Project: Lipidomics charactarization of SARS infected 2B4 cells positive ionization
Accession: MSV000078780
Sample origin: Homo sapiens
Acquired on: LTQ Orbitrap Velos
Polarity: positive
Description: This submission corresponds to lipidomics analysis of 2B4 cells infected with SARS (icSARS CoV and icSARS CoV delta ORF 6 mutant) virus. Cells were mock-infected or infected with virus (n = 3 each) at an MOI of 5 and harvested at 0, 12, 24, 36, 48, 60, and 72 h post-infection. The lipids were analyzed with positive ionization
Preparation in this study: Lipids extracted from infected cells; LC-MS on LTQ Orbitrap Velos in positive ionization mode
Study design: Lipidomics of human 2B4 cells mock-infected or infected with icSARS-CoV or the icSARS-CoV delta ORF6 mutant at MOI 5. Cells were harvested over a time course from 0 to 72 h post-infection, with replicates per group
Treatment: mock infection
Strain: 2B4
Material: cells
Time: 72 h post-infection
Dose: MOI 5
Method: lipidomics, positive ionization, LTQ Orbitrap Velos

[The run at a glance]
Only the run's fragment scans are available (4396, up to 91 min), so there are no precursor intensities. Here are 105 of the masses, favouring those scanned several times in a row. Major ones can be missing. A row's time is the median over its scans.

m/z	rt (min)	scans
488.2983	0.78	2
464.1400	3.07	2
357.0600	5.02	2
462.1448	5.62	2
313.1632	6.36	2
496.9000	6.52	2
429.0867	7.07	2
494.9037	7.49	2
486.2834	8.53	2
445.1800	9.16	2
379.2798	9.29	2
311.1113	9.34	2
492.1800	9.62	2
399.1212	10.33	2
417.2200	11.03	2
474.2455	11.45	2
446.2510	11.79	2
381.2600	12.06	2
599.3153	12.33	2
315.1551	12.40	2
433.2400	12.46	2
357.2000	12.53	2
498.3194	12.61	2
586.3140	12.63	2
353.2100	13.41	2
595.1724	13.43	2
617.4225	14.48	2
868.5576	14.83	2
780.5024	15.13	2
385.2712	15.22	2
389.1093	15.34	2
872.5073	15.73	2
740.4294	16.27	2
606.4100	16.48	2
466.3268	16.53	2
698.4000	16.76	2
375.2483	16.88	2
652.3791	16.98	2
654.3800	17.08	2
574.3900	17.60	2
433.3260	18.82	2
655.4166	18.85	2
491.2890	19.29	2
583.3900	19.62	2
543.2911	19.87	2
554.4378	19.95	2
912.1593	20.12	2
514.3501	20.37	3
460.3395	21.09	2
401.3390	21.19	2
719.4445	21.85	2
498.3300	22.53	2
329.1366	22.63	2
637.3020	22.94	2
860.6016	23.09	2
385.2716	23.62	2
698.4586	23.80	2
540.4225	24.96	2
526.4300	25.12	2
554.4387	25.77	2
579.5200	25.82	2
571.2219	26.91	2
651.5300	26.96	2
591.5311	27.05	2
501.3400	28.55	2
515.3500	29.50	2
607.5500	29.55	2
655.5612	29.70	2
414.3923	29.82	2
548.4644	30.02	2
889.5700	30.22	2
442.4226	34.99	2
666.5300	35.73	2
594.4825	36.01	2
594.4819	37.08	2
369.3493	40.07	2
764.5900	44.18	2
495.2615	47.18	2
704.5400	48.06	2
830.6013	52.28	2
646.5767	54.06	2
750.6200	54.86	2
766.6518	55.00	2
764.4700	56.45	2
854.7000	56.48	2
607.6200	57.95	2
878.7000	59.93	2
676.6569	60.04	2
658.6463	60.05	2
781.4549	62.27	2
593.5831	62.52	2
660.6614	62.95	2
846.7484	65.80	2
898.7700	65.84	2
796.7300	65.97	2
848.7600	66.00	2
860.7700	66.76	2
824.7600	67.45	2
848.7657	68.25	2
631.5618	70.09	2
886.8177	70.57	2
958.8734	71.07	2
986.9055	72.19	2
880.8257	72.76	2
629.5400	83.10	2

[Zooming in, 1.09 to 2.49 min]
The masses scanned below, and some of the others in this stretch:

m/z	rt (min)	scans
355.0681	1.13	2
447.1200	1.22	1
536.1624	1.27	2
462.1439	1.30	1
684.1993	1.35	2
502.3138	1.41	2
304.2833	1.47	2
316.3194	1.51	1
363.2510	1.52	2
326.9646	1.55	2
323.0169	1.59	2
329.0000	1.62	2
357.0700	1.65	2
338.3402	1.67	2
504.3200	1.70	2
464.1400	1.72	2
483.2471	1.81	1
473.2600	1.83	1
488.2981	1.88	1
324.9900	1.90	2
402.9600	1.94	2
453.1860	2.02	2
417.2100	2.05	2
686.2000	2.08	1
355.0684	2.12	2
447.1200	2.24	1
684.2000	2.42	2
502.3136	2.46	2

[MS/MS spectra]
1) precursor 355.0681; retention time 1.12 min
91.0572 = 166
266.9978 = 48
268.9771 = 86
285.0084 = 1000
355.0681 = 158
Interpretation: Reads as siloxane background ion. (p = 0.95)

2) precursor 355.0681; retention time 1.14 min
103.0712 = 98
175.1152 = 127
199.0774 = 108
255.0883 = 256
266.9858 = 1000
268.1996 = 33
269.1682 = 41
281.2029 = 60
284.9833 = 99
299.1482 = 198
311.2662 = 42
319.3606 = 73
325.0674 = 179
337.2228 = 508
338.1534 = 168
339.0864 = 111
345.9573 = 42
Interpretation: Reads as siloxane background ion. A better scan would help confirm this. (p = 0.93)

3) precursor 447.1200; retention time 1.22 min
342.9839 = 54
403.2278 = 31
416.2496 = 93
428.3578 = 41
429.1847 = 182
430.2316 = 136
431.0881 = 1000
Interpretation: Formula candidates: C21H23N2O7S+, score 0.10. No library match.

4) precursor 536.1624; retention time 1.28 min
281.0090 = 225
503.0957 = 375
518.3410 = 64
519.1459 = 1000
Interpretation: Reads as siloxane background ion. A better scan would help confirm this. (p = 0.93)

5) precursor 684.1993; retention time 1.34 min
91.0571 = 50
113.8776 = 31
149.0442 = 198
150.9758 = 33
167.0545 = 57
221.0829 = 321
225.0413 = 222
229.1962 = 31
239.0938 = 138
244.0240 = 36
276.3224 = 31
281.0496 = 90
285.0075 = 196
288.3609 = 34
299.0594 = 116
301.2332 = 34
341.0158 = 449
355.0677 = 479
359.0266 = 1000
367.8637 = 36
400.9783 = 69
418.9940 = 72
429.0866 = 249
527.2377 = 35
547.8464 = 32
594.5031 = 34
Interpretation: Reads as siloxane background ion. (p = 0.95)

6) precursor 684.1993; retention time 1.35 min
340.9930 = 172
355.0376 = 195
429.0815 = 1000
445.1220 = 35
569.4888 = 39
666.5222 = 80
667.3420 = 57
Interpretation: Reads as siloxane background ion. A better scan would help confirm this. (p = 0.93)

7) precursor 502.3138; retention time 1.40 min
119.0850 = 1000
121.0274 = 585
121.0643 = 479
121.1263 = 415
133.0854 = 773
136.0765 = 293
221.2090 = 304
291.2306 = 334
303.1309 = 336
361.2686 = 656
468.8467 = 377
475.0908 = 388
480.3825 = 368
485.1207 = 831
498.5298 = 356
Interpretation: Ion formula probably C29H44NO6+.

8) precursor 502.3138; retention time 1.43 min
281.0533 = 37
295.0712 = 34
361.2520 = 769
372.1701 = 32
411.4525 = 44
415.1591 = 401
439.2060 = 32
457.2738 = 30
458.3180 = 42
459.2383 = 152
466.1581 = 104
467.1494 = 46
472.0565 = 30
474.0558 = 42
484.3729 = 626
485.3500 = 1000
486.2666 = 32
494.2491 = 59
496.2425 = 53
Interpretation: Ion formula probably C29H44NO6+. A better scan would help confirm this. Much of the strong signal is not assigned to this ion.

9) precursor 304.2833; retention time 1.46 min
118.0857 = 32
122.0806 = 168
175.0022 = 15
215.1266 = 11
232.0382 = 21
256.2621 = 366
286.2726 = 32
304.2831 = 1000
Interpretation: Tentatively N,N-bis(2-hydroxyethyl)tridecan-1-amine oxide, CCCCCCCCCCCCC[N+]([O-])(CCO)CCO or a related isomer (C17H37NO3, [M+H]+). (p = 0.52). Likely class: Organonitrogen compounds.
Structure candidates for C17H37NO3 [M+H]+, most likely first:
  N,N-bis(2-hydroxyethyl)tridecan-1-amine oxide, CCCCCCCCCCCCC[N+]([O-])(CCO)CCO: 0.39
  other: 0.61
Peaks:
  m/z 304.2831 C17H38NO3+ (precursor)
  m/z 286.2726 C17H36NO2+ (loss of H2O)
  m/z 256.2621 C16H34NO+ (loss of CH4O2)
  m/z 122.0806 C4H12NO3+
  m/z 118.0857 C5H12NO2+

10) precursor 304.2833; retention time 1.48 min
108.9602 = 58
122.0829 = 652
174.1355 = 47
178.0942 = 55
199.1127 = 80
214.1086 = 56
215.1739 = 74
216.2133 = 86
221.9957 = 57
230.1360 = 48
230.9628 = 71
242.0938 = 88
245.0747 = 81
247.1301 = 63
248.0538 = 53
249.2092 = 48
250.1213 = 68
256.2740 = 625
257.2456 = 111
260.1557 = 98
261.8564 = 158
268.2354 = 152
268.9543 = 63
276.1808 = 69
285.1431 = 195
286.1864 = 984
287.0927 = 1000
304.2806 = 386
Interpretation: The ion is C17H38NO3+. A better scan would help confirm this. Much of the strong signal is not assigned to this ion.

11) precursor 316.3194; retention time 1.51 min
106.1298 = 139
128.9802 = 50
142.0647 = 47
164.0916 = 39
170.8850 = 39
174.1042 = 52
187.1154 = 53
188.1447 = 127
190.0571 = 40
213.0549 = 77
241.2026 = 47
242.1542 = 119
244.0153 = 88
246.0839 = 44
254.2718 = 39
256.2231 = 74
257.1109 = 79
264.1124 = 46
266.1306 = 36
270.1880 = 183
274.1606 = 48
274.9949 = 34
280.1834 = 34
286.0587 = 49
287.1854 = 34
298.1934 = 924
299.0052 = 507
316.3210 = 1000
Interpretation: Ion formula probably C19H42NO2+. Much of the strong signal is not assigned to this ion.

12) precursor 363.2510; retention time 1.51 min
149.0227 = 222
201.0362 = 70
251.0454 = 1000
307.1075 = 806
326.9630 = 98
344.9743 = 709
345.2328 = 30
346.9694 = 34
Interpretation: Ion formula probably C22H35O4+. Much of the strong signal is not assigned to this ion.

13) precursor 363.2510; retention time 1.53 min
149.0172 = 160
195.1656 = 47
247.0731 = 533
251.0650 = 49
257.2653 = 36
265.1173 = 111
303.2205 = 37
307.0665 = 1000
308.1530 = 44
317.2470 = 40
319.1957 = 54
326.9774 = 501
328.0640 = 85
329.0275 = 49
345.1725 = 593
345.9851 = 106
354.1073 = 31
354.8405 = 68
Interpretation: Ion formula probably C22H35O4+. Much of the strong signal is not assigned to this ion.

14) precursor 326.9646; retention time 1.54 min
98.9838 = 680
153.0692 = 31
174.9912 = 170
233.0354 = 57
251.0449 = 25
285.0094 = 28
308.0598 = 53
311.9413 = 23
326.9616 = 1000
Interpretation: Formula candidates: C8H9O10P2+, score 0.08. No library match.

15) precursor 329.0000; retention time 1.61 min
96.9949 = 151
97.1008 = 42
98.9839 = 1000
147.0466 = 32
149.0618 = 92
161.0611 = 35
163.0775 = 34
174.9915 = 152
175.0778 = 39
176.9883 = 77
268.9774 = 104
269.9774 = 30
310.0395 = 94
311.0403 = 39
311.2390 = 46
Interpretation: Tentatively sultiame, NS(=O)(=O)c1ccc(N2CCCCS2(=O)=O)cc1 or a related isomer (C10H14N2O4S2, [M+K]+). (p = 0.50).
Structure candidates for C10H14N2O4S2 [M+K]+, most likely first:
  sultiame, NS(=O)(=O)c1ccc(N2CCCCS2(=O)=O)cc1: 0.43
  other: 0.57
Peaks:
  m/z 176.9883 C6H6KN2S+
  m/z 149.0618 C6H13O2S+
  m/z 98.9839 C2H4KO2+
  m/z 97.1008 C7H13+
  m/z 96.9949 CH5O3S+

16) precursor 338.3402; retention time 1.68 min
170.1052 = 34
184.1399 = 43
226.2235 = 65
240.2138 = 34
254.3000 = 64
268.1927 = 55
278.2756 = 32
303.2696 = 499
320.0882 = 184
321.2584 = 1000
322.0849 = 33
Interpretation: The ion is C22H44NO+. A better scan would help confirm this. Much of the strong signal is not assigned to this ion.

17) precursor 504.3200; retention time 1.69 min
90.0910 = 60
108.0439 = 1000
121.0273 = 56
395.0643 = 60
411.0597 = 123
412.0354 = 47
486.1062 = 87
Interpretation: Small ions: 108.0439 C6H6NO+, 90.0910 C4H12NO+. Formula candidates: C29H47NO4P+, score 0.10. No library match.

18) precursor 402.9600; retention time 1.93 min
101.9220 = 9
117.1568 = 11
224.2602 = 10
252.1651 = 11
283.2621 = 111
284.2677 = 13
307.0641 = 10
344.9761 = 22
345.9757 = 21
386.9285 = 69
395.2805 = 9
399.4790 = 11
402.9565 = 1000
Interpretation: Reads as inorganic or metal-containing ion. A better scan would help confirm this. (p = 0.78)

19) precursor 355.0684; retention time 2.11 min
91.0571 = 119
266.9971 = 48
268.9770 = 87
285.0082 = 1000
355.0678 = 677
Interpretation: Reads as siloxane background ion. (p = 0.95)

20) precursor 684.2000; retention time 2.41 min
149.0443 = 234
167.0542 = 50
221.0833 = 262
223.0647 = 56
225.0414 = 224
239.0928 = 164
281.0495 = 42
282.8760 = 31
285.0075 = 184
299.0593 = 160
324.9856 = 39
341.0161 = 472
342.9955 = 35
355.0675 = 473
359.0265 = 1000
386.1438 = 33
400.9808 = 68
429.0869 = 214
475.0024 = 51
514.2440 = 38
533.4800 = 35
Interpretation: Reads as siloxane background ion. (p = 0.95)

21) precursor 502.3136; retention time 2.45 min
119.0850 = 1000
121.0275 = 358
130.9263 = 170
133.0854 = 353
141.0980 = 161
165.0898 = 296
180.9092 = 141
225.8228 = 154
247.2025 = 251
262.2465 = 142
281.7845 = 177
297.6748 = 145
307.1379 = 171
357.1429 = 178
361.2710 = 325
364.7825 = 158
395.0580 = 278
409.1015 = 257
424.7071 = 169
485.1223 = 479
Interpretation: Ion formula probably C29H44NO6+.

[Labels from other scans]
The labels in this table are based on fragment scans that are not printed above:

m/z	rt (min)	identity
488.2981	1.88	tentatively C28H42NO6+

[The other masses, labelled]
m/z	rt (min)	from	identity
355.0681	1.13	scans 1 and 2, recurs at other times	probably a siloxane background ion (perhaps background, or a peak's tail)
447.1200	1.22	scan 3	not assigned
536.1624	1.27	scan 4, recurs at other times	probably a siloxane background ion (perhaps background, or a peak's tail)
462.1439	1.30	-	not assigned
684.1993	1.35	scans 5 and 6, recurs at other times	probably a siloxane background ion (perhaps background, or a peak's tail)
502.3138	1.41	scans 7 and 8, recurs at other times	tentatively C29H44NO6+ (perhaps background, or a peak's tail)
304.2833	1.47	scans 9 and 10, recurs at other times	tentatively N,N-bis(2-hydroxyethyl)tridecan-1-amine oxide or an isomer, C17H37NO3 [M+H]+, usually a lab contaminant (perhaps background, or a peak's tail)
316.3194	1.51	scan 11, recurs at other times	tentatively C19H42NO2+ (the spectrum may be mixed) (perhaps background, or a peak's tail)
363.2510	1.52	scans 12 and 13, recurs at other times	tentatively C22H35O4+ (the spectrum may be mixed) (perhaps background, or a peak's tail)
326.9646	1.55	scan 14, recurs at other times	not assigned (perhaps background, or a peak's tail)
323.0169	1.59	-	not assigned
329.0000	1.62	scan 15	tentatively sultiame or an isomer, C10H14N2O4S2 [M+K]+
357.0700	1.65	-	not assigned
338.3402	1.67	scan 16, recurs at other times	probably C22H44NO+ (the spectrum may be mixed) (perhaps background, or a peak's tail)
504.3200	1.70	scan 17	not assigned
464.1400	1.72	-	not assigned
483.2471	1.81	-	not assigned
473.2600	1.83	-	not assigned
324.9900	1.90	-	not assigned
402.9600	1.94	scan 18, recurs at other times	probably an inorganic or metal-containing ion (perhaps background, or a peak's tail)
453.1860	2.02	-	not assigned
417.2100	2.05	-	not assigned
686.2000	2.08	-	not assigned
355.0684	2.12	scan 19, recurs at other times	probably a siloxane background ion (perhaps background, or a peak's tail)
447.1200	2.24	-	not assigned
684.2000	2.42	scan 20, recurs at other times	probably a siloxane background ion (perhaps background, or a peak's tail)
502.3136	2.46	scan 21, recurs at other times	tentatively C29H44NO6+ (perhaps background, or a peak's tail)